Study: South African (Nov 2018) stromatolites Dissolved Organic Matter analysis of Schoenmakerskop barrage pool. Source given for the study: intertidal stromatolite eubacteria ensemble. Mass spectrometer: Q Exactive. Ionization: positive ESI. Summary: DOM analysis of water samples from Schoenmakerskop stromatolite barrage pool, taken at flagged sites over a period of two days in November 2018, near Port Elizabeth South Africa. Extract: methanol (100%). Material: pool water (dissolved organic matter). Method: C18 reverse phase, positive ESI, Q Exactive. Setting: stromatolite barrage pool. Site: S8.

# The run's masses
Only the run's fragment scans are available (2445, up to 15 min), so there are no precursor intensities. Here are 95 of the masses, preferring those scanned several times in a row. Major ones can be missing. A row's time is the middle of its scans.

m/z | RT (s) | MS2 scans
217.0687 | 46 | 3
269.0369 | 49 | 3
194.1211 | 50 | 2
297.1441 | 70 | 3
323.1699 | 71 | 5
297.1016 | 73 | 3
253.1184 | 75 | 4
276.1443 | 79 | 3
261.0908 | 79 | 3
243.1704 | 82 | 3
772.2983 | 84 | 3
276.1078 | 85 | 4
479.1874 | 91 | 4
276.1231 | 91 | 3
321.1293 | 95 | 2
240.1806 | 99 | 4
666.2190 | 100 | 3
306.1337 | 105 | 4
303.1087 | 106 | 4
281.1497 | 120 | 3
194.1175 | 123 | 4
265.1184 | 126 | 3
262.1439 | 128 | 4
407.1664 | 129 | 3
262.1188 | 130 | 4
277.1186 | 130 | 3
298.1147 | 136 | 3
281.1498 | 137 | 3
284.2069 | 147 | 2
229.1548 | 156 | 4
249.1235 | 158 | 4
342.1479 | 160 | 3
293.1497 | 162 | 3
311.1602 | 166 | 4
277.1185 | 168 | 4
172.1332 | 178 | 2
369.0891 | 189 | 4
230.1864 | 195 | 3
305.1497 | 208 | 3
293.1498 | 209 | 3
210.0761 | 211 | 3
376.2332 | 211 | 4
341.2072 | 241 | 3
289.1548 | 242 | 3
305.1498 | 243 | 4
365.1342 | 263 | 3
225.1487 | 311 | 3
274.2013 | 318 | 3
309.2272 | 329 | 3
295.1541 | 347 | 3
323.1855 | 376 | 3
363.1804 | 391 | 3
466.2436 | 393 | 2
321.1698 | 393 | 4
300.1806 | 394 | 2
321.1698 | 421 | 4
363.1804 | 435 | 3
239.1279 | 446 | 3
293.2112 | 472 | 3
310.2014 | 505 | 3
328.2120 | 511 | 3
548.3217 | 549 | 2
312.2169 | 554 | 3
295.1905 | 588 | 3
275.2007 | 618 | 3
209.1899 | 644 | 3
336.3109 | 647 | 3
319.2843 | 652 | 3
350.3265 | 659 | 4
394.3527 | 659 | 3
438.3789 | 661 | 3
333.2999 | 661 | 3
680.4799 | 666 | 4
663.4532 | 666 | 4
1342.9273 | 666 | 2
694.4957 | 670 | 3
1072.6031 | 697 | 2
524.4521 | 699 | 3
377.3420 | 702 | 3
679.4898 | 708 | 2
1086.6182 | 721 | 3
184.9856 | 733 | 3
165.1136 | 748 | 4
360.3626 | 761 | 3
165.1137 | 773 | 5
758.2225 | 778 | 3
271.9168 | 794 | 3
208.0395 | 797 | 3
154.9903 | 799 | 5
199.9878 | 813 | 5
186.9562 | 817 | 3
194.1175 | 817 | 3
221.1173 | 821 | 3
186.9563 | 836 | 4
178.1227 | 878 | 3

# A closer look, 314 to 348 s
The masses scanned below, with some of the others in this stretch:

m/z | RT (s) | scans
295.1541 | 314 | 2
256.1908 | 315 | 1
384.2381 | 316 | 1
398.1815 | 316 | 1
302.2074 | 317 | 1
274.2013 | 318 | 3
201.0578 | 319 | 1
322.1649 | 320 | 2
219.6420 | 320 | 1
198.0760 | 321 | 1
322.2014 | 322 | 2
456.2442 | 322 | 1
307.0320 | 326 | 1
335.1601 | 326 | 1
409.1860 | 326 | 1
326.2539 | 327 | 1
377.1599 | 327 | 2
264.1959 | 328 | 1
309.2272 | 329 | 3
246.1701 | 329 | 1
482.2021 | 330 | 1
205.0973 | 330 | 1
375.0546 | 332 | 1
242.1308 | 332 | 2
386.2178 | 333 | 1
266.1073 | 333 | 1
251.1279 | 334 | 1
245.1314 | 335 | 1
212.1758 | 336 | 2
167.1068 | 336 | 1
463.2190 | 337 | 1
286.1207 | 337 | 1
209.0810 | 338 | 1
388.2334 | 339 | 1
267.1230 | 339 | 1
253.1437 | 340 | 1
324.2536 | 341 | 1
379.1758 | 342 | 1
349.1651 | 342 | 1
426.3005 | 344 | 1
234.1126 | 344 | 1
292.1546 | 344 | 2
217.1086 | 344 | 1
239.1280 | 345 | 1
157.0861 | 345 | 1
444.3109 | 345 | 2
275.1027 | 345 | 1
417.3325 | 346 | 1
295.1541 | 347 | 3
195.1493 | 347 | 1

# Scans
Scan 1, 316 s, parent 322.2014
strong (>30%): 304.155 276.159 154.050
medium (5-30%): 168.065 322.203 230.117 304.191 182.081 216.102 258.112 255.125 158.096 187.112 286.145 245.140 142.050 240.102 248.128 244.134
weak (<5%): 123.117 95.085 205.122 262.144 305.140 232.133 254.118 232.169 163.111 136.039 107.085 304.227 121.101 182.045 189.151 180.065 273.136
Ion formula probably C18H28NO4+. This ion alone may not settle the call.
Annotated peaks: 322.203 = C18H28NO4+ precursor; 304.191 = C18H26NO3+ loss of H2O; 276.159 = C16H22NO3+ loss of C2H6O; 248.128 = C14H18NO3+ loss of C4H10O; 244.134 = C15H18NO2+; 205.122 = C13H17O2+ loss of C5H11NO2; 187.112 = C13H15O+ loss of C5H13NO3; 182.081 = C9H12NO3+ loss of C9H16O; 168.065 = C8H10NO3+ loss of C10H18O; 158.096 = C11H12N+ loss of C7H16O4; 154.050 = C7H8NO3+ loss of C11H20O; 123.117 = C9H15+ loss of C9H13NO4; 95.085 = C7H11+

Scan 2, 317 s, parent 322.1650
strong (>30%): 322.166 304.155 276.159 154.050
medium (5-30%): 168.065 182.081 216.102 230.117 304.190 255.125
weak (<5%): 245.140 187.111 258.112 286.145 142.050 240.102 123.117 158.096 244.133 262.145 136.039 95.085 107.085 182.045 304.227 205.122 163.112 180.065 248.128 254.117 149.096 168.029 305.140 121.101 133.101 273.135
C17H24NO5+; most likely C17H23NO5 as [M+H]+. No structure assigned.
Annotated peaks: 322.166 = C17H24NO5+ precursor; 304.155 = C17H22NO4+ loss of H2O; 276.159 = C16H22NO3+ loss of CH2O2; 258.112 = C15H16NO3+; 244.133 = C15H18NO2+ loss of C2H6O3; 240.102 = C15H14NO2+; 230.117 = C14H16NO2+ loss of C3H8O3; 216.102 = C13H14NO2+ loss of C4H10O3; 187.111 = C13H15O+ loss of C4H9NO4; 182.081 = C9H12NO3+ loss of C8H12O2; 168.065 = C8H10NO3+ loss of C9H14O2; 158.096 = C11H12N+ loss of C6H12O5; 154.050 = C7H8NO3+ loss of C10H16O2; 142.050 = C6H8NO3+ loss of C11H16O2; 123.117 = C9H15+ loss of C8H9NO5

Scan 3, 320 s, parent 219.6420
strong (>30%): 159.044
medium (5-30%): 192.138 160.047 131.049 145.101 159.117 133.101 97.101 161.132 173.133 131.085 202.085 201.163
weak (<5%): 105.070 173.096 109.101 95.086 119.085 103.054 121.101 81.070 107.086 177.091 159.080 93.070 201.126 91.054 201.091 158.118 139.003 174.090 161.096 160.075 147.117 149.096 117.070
No annotation.

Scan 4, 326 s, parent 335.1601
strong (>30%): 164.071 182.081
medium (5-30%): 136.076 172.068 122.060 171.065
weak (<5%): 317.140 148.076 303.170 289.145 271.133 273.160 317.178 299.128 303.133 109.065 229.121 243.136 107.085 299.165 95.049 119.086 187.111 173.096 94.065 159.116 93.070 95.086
Composition C17H23N2O5+; not identified further.
Annotated peaks: 182.081 = C9H12NO3+ loss of C8H11NO2; 171.065 = C8H11O4+ loss of C9H12N2O; 164.071 = C9H10NO2+ loss of C8H13NO3; 136.076 = C8H10NO+ loss of C9H13NO4; 122.060 = C7H8NO+
Chance of each structure for C17H22N2O5 [M+H]+: CC(=O)c1c(C)[nH]c(C(=O)N2CC3COCCC3(C(=O)O)C2)c1C 0.34; not listed 0.66

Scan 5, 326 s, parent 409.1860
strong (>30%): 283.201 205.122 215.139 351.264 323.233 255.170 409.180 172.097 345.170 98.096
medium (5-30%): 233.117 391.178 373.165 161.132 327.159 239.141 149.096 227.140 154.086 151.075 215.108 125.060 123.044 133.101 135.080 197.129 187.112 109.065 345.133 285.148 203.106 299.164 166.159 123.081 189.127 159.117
Ion formula probably C21H29O8+.

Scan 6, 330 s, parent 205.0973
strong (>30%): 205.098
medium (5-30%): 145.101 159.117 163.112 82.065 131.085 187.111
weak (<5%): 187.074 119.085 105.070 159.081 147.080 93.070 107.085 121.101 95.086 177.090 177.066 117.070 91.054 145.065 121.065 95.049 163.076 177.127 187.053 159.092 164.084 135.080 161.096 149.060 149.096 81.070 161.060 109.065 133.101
C11H13N2O2+; most likely C11H12N2O2 as [M+H]+. No structure assigned.
Annotated peaks: 205.098 = C11H13N2O2+ precursor; 177.066 = C9H9N2O2+ loss of C2H4; 164.084 = C10H12O2+•; 163.076 = C10H11O2+ loss of CH2N2; 161.060 = C10H9O2+ loss of CH4N2; 159.092 = C10H11N2+ loss of CH2O2; 149.096 = C10H13O+ loss of CN2O; 149.060 = C9H9O2+ loss of C2H4N2; 147.080 = C10H11O+ loss of CH2N2O; 145.065 = C10H9O+ loss of CH4N2O; 135.080 = C9H11O+ loss of C2H2N2O; 131.085 = C10H11+ loss of CH2N2O2; 121.065 = C8H9O+ loss of C3H4N2O; 119.085 = C9H11+ loss of C2H2N2O2; 117.070 = C9H9+ loss of C2H4N2O2; 109.065 = C7H9O+ loss of C4H4N2O; 107.085 = C8H11+ loss of C3H2N2O2; 105.070 = C8H9+ loss of C3H4N2O2; 95.086 = C7H11+ loss of C4H2N2O2; 95.049 = C6H7O+ loss of C5H6N2O; 93.070 = C7H9+ loss of C4H4N2O2; 91.054 = C7H7+ loss of C4H6N2O2; 82.065 = C5H8N+ loss of C6H5NO2; 81.070 = C6H9+ loss of C5H4N2O2

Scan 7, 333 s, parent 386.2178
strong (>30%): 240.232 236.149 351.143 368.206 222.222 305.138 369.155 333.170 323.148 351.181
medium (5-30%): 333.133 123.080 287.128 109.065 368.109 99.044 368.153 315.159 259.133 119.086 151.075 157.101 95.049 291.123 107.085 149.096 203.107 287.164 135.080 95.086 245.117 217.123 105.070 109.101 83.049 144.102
Losses from the precursor: H2O + NH3 to 351.181. Low-mass fragments fit 157.101 C12H13+, 151.075 C9H11O2+, 149.096 C10H13O+, 144.102 C7H14NO2+, 135.080 C9H11O+, 123.080 C8H11O+, 119.086 C9H11+, 109.101 C8H13+, 109.065 C7H9O+, 107.085 C8H11+, 105.070 C8H9+, 99.044 C5H7O2+, 95.086 C7H11+, 95.049 C6H7O+, 83.049 C5H7O+.

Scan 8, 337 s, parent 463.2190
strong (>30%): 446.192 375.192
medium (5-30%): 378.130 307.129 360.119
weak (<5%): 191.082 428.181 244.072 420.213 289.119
Composition C22H31N4O7+; not identified further.
Annotated peaks: 446.192 = C22H28N3O7+ loss of NH3; 428.181 = C22H26N3O6+ loss of H2O + NH3; 378.130 = C17H20N3O7+ loss of C5H11N; 375.192 = C20H27N2O5+ loss of C2H4N2O2; 360.119 = C17H18N3O6+ loss of C5H13NO; 307.129 = C15H19N2O5+ loss of C7H12N2O2; 191.082 = C10H11N2O2+

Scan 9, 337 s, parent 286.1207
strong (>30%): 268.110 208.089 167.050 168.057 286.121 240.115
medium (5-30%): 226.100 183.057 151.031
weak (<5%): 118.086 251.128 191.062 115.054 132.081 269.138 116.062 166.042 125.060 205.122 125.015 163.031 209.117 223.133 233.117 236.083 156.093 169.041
C14H21ClNO3+; most likely C14H20ClNO3 as [M+H]+. No structure assigned. Likely class: Carboxylic acids and derivatives.
Annotated peaks: 286.121 = C14H21ClNO3+ precursor; 268.110 = C14H19ClNO2+ loss of H2O; 240.115 = C13H19ClNO+ loss of CH2O2; 226.100 = C12H17ClNO+ loss of C2H4O2; 208.089 = C12H15ClN+ loss of C2H6O3; 183.057 = C10H12ClO+ loss of C4H9NO2; 168.057 = C9H11ClN+ loss of C5H10O3; 167.050 = C9H10ClN+•; 151.031 = C9H8Cl+ loss of C5H13NO3; 118.086 = C5H12NO2+ loss of C9H9ClO

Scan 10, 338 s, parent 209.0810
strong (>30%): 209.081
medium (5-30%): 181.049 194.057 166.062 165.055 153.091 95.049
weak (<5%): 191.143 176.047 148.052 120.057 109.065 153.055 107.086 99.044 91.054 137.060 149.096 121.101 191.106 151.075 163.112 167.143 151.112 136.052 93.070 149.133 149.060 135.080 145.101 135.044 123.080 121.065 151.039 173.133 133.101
Composition C11H13O4+; not identified further.
Annotated peaks: 209.081 = C11H13O4+ precursor; 194.057 = C10H10O4+•; 181.049 = C9H9O4+ loss of C2H4; 176.047 = C10H8O3+•; 166.062 = C9H10O3+•; 165.055 = C9H9O3+ loss of C2H4O; 153.091 = C9H13O2+ loss of C2O2; 153.055 = C8H9O3+ loss of C3H4O; 151.075 = C9H11O2+ loss of C2H2O2; 151.039 = C8H7O3+ loss of C3H6O; 149.060 = C9H9O2+ loss of C2H4O2; 148.052 = C9H8O2+•; 137.060 = C8H9O2+ loss of C3H4O2; 136.052 = C8H8O2+•; 135.080 = C9H11O+ loss of C2H2O3; 135.044 = C8H7O2+ loss of C3H6O2; 123.080 = C8H11O+ loss of C3H2O3; 121.065 = C8H9O+ loss of C3H4O3; 120.057 = C8H8O+•; 109.065 = C7H9O+ loss of C4H4O3; 107.086 = C8H11+ loss of C3H2O4; 99.044 = C5H7O2+ loss of C6H6O2; 95.049 = C6H7O+ loss of C5H6O3; 93.070 = C7H9+ loss of C4H4O4; 91.054 = C7H7+ loss of C4H6O4

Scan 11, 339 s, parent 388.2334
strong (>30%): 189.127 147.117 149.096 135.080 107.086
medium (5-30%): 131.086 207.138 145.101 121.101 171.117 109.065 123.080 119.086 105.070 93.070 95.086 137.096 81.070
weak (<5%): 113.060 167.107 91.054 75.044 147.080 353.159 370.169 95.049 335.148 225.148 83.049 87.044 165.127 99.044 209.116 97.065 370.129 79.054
C19H34NO7+; most likely C19H30O7 as [M+NH4]+. No structure assigned.
Annotated peaks: 207.138 = C13H19O2+ loss of C6H15NO5; 189.127 = C13H17O+; 171.117 = C13H15+; 167.107 = C10H15O2+; 149.096 = C10H13O+; 147.117 = C11H15+; 147.080 = C10H11O+; 145.101 = C11H13+; 137.096 = C9H13O+; 135.080 = C9H11O+; 131.086 = C10H11+; 123.080 = C8H11O+; 119.086 = C9H11+; 113.060 = C6H9O2+; 109.065 = C7H9O+; 107.086 = C8H11+; 105.070 = C8H9+; 95.086 = C7H11+; 95.049 = C6H7O+; 93.070 = C7H9+; 91.054 = C7H7+; 81.070 = C6H9+; 75.044 = C3H7O2+

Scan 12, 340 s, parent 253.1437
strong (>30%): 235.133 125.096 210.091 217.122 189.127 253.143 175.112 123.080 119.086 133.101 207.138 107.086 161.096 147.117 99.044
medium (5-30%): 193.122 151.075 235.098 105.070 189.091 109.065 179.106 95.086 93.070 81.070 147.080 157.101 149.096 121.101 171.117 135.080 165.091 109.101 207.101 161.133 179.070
C14H21O4+; most likely C14H20O4 as [M+H]+. No structure assigned.
Annotated peaks: 253.143 = C14H21O4+ precursor; 235.133 = C14H19O3+ loss of H2O; 217.122 = C14H17O2+ loss of 2 H2O; 207.138 = C13H19O2+ loss of CH2O2; 207.101 = C12H15O3+ loss of C2H6O; 193.122 = C12H17O2+ loss of C2H4O2; 189.127 = C13H17O+ loss of CH2O2 + H2O; 189.091 = C12H13O2+; 179.106 = C11H15O2+ loss of C3H6O2; 179.070 = C10H11O3+ loss of C4H10O; 175.112 = C12H15O+ loss of C2H6O3; 171.117 = C13H15+; 165.091 = C10H13O2+ loss of C4H8O2; 161.133 = C12H17+ loss of C2H4O4; 161.096 = C11H13O+ loss of C3H8O3; 157.101 = C12H13+; 151.075 = C9H11O2+ loss of C5H10O2; 149.096 = C10H13O+ loss of C4H8O3; 147.117 = C11H15+ loss of C3H6O4; 147.080 = C10H11O+ loss of C4H10O3; 135.080 = C9H11O+ loss of C5H10O3; 125.096 = C8H13O+ loss of C6H8O3; 123.080 = C8H11O+ loss of C6H10O3; 119.086 = C9H11+ loss of C5H10O4; 109.101 = C8H13+ loss of C6H8O4; 109.065 = C7H9O+ loss of C7H12O3; 107.086 = C8H11+ loss of C6H10O4; 105.070 = C8H9+ loss of C6H12O4; 99.044 = C5H7O2+ loss of C9H14O2; 95.086 = C7H11+ loss of C7H10O4; 93.070 = C7H9+ loss of C7H12O4; 81.070 = C6H9+ loss of C8H12O4

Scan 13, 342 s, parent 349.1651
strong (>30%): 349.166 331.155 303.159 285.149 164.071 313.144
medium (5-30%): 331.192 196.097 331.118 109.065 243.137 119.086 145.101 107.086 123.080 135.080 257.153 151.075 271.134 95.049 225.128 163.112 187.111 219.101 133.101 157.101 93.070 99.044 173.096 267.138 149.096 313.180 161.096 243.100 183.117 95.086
C19H25O6+; most likely C19H24O6 as [M+H]+. No structure assigned.
Annotated peaks: 349.166 = C19H25O6+ precursor; 313.144 = C19H21O4+ loss of 2 H2O; 303.159 = C18H23O4+ loss of CH2O2; 285.149 = C18H21O3+ loss of CH2O2 + H2O; 271.134 = C17H19O3+ loss of C2H6O3; 267.138 = C18H19O2+; 257.153 = C17H21O2+ loss of C2H4O4; 243.137 = C16H19O2+ loss of C3H6O4; 225.128 = C16H17O+ loss of C3H8O5; 219.101 = C13H15O3+ loss of C6H10O3; 187.111 = C13H15O+ loss of C6H10O5; 183.117 = C14H15+ loss of C5H10O6; 173.096 = C12H13O+ loss of C7H12O5; 163.112 = C11H15O+ loss of C8H10O5; 161.096 = C11H13O+ loss of C8H12O5; 157.101 = C12H13+ loss of C7H12O6; 151.075 = C9H11O2+ loss of C10H14O4; 149.096 = C10H13O+; 145.101 = C11H13+; 135.080 = C9H11O+; 123.080 = C8H11O+; 119.086 = C9H11+; 109.065 = C7H9O+; 107.086 = C8H11+; 99.044 = C5H7O2+; 95.086 = C7H11+; 95.049 = C6H7O+; 93.070 = C7H9+

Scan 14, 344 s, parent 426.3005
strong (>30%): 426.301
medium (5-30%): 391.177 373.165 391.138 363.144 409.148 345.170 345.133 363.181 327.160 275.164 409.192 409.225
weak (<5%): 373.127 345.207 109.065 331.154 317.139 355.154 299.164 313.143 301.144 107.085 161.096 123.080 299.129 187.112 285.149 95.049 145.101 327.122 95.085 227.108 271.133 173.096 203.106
Ion formula probably C27H40NO3+. This ion alone may not settle the call.

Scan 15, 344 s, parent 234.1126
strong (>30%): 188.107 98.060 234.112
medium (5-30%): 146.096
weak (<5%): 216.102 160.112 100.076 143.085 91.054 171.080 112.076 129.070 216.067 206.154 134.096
C13H16NO3+; most likely C13H15NO3 as [M+H]+. No structure assigned.
Annotated peaks: 234.112 = C13H16NO3+ precursor; 216.102 = C13H14NO2+ loss of H2O; 188.107 = C12H14NO+ loss of CH2O2; 160.112 = C11H14N+ loss of C2H2O3; 146.096 = C10H12N+ loss of C3H4O3; 98.060 = C5H8NO+ loss of C8H8O2
Chance of each structure for C13H15NO3 [M+H]+: 2-(6-oxopiperidin-2-yl)-2-phenylacetic acid, O=C1CCCC(C(C(=O)O)c2ccccc2)N1 0.23; not listed 0.77

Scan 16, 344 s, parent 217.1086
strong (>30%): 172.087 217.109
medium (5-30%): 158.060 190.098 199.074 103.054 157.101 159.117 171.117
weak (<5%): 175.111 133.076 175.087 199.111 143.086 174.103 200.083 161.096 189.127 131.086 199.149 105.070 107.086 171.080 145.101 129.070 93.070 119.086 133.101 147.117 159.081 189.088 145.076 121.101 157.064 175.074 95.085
C11H13N4O+; most likely C11H12N4O as [M+H]+. No structure assigned.
Annotated peaks: 217.109 = C11H13N4O+ precursor; 190.098 = C10H12N3O+ loss of HCN; 172.087 = C10H10N3+ loss of CH3NO; 158.060 = C10H8NO+ loss of CH5N3; 133.076 = C8H9N2+ loss of C3H4N2O; 103.054 = C8H7+ loss of C3H6N4O

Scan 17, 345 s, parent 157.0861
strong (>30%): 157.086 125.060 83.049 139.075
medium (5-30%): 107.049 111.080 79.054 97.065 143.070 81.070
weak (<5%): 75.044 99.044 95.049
Composition C8H13O3+; not identified further.
Annotated peaks: 157.086 = C8H13O3+ precursor; 143.070 = C7H11O3+ loss of CH2; 139.075 = C8H11O2+ loss of H2O; 125.060 = C7H9O2+ loss of CH4O; 111.080 = C7H11O+ loss of CH2O2; 107.049 = C7H7O+; 99.044 = C5H7O2+ loss of C3H6O; 97.065 = C6H9O+ loss of C2H4O2; 83.049 = C5H7O+ loss of C3H6O2; 81.070 = C6H9+ loss of C2H4O3; 79.054 = C6H7+ loss of C2H6O3; 75.044 = C3H7O2+ loss of C5H6O

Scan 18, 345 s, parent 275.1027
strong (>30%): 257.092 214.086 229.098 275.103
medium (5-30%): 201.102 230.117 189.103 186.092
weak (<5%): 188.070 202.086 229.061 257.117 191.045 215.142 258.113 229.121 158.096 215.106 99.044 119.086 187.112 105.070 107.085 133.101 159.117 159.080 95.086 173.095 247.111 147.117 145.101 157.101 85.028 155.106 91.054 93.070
C14H15N2O4+; most likely C14H14N2O4 as [M+H]+. No structure assigned.
Annotated peaks: 275.103 = C14H15N2O4+ precursor; 257.092 = C14H13N2O3+ loss of H2O; 229.098 = C13H13N2O2+ loss of CH2O2; 229.061 = C12H9N2O3+ loss of C2H6O; 214.086 = C13H12NO2+ loss of CH3NO2; 202.086 = C12H12NO2+ loss of C2H3NO2; 201.102 = C12H13N2O+ loss of C2H2O3; 189.103 = C11H13N2O+ loss of C3H2O3; 188.070 = C11H10NO2+ loss of C3H5NO2; 186.092 = C12H12NO+ loss of C2H3NO3

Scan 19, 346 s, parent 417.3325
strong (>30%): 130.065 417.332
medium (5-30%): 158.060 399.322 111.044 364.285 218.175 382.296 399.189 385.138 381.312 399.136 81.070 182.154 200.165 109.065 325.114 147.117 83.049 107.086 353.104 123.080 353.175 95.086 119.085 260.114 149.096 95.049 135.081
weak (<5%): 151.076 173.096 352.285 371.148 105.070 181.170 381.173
Ion C22H45N2O5+; neutral C22H44N2O5, RDBE 2; structure open.
Annotated peaks: 417.332 = C22H45N2O5+ precursor; 399.322 = C22H43N2O4+ loss of H2O; 382.296 = C22H40NO4+ loss of H2O + NH3; 381.312 = C22H41N2O3+ loss of 2 H2O; 364.285 = C22H38NO3+ loss of 2 H2O + NH3; 352.285 = C21H38NO3+; 218.175 = C11H24NO3+ loss of C11H21NO2; 200.165 = C11H22NO2+; 182.154 = C11H20NO+; 181.170 = C11H21N2+; 173.096 = C12H13O+; 158.060 = C10H8NO+; 151.076 = C9H11O2+; 149.096 = C10H13O+; 147.117 = C11H15+; 135.081 = C9H11O+; 130.065 = C9H8N+; 123.080 = C8H11O+; 119.085 = C9H11+; 111.044 = C6H7O2+; 109.065 = C7H9O+; 107.086 = C8H11+; 105.070 = C8H9+; 95.086 = C7H11+; 95.049 = C6H7O+; 83.049 = C5H7O+; 81.070 = C6H9+

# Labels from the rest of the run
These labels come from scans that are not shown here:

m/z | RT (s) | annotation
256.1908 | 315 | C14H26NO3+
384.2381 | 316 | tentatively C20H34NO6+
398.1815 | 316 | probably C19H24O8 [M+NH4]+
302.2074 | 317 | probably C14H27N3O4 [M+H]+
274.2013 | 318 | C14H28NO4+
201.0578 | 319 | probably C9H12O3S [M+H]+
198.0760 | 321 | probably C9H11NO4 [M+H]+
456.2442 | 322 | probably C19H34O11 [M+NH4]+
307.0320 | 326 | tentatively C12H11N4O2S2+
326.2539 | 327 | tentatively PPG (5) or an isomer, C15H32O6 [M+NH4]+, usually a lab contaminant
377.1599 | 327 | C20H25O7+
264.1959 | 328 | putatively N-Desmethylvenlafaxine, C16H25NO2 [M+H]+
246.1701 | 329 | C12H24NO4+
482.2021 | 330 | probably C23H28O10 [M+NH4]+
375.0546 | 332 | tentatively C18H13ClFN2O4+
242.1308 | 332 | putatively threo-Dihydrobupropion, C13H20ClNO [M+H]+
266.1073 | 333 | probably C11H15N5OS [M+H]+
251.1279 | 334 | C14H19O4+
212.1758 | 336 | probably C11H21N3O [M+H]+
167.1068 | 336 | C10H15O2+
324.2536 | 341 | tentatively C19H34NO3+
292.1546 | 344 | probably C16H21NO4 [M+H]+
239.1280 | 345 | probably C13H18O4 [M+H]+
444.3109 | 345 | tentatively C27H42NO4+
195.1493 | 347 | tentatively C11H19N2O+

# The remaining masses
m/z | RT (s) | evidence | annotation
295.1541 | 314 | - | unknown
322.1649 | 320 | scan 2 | probably C17H23NO5 [M+H]+
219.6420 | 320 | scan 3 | unknown
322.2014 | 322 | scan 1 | tentatively C18H28NO4+
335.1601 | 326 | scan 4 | C17H23N2O5+
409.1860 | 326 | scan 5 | tentatively C21H29O8+
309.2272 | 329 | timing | probably [M+H]+ of the molecule that gives 326.2539 (tentatively PPG (5) or an isomer), usually a lab contaminant
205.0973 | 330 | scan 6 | probably C11H12N2O2 [M+H]+
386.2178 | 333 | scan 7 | unknown
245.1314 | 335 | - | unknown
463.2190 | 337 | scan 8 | C22H31N4O7+
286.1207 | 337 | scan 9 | probably C14H20ClNO3 [M+H]+
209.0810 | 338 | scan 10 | C11H13O4+
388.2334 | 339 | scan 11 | probably C19H30O7 [M+NH4]+
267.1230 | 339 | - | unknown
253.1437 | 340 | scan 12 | probably C14H20O4 [M+H]+
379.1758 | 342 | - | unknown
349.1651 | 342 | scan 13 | probably C19H24O6 [M+H]+
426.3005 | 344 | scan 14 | tentatively C27H40NO3+
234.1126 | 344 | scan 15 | probably C13H15NO3 [M+H]+
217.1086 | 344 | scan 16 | probably C11H12N4O [M+H]+
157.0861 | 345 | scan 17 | C8H13O3+
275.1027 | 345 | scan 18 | probably C14H14N2O4 [M+H]+
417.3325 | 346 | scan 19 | C22H45N2O5+
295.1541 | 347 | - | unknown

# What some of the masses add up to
- At 327 s, 2 masses probably come from one molecule, tentatively PPG (5) or an isomer (C15H32O6), usually a lab contaminant: 326.2539 [M+NH4]+ and 309.2272 [M+H]+.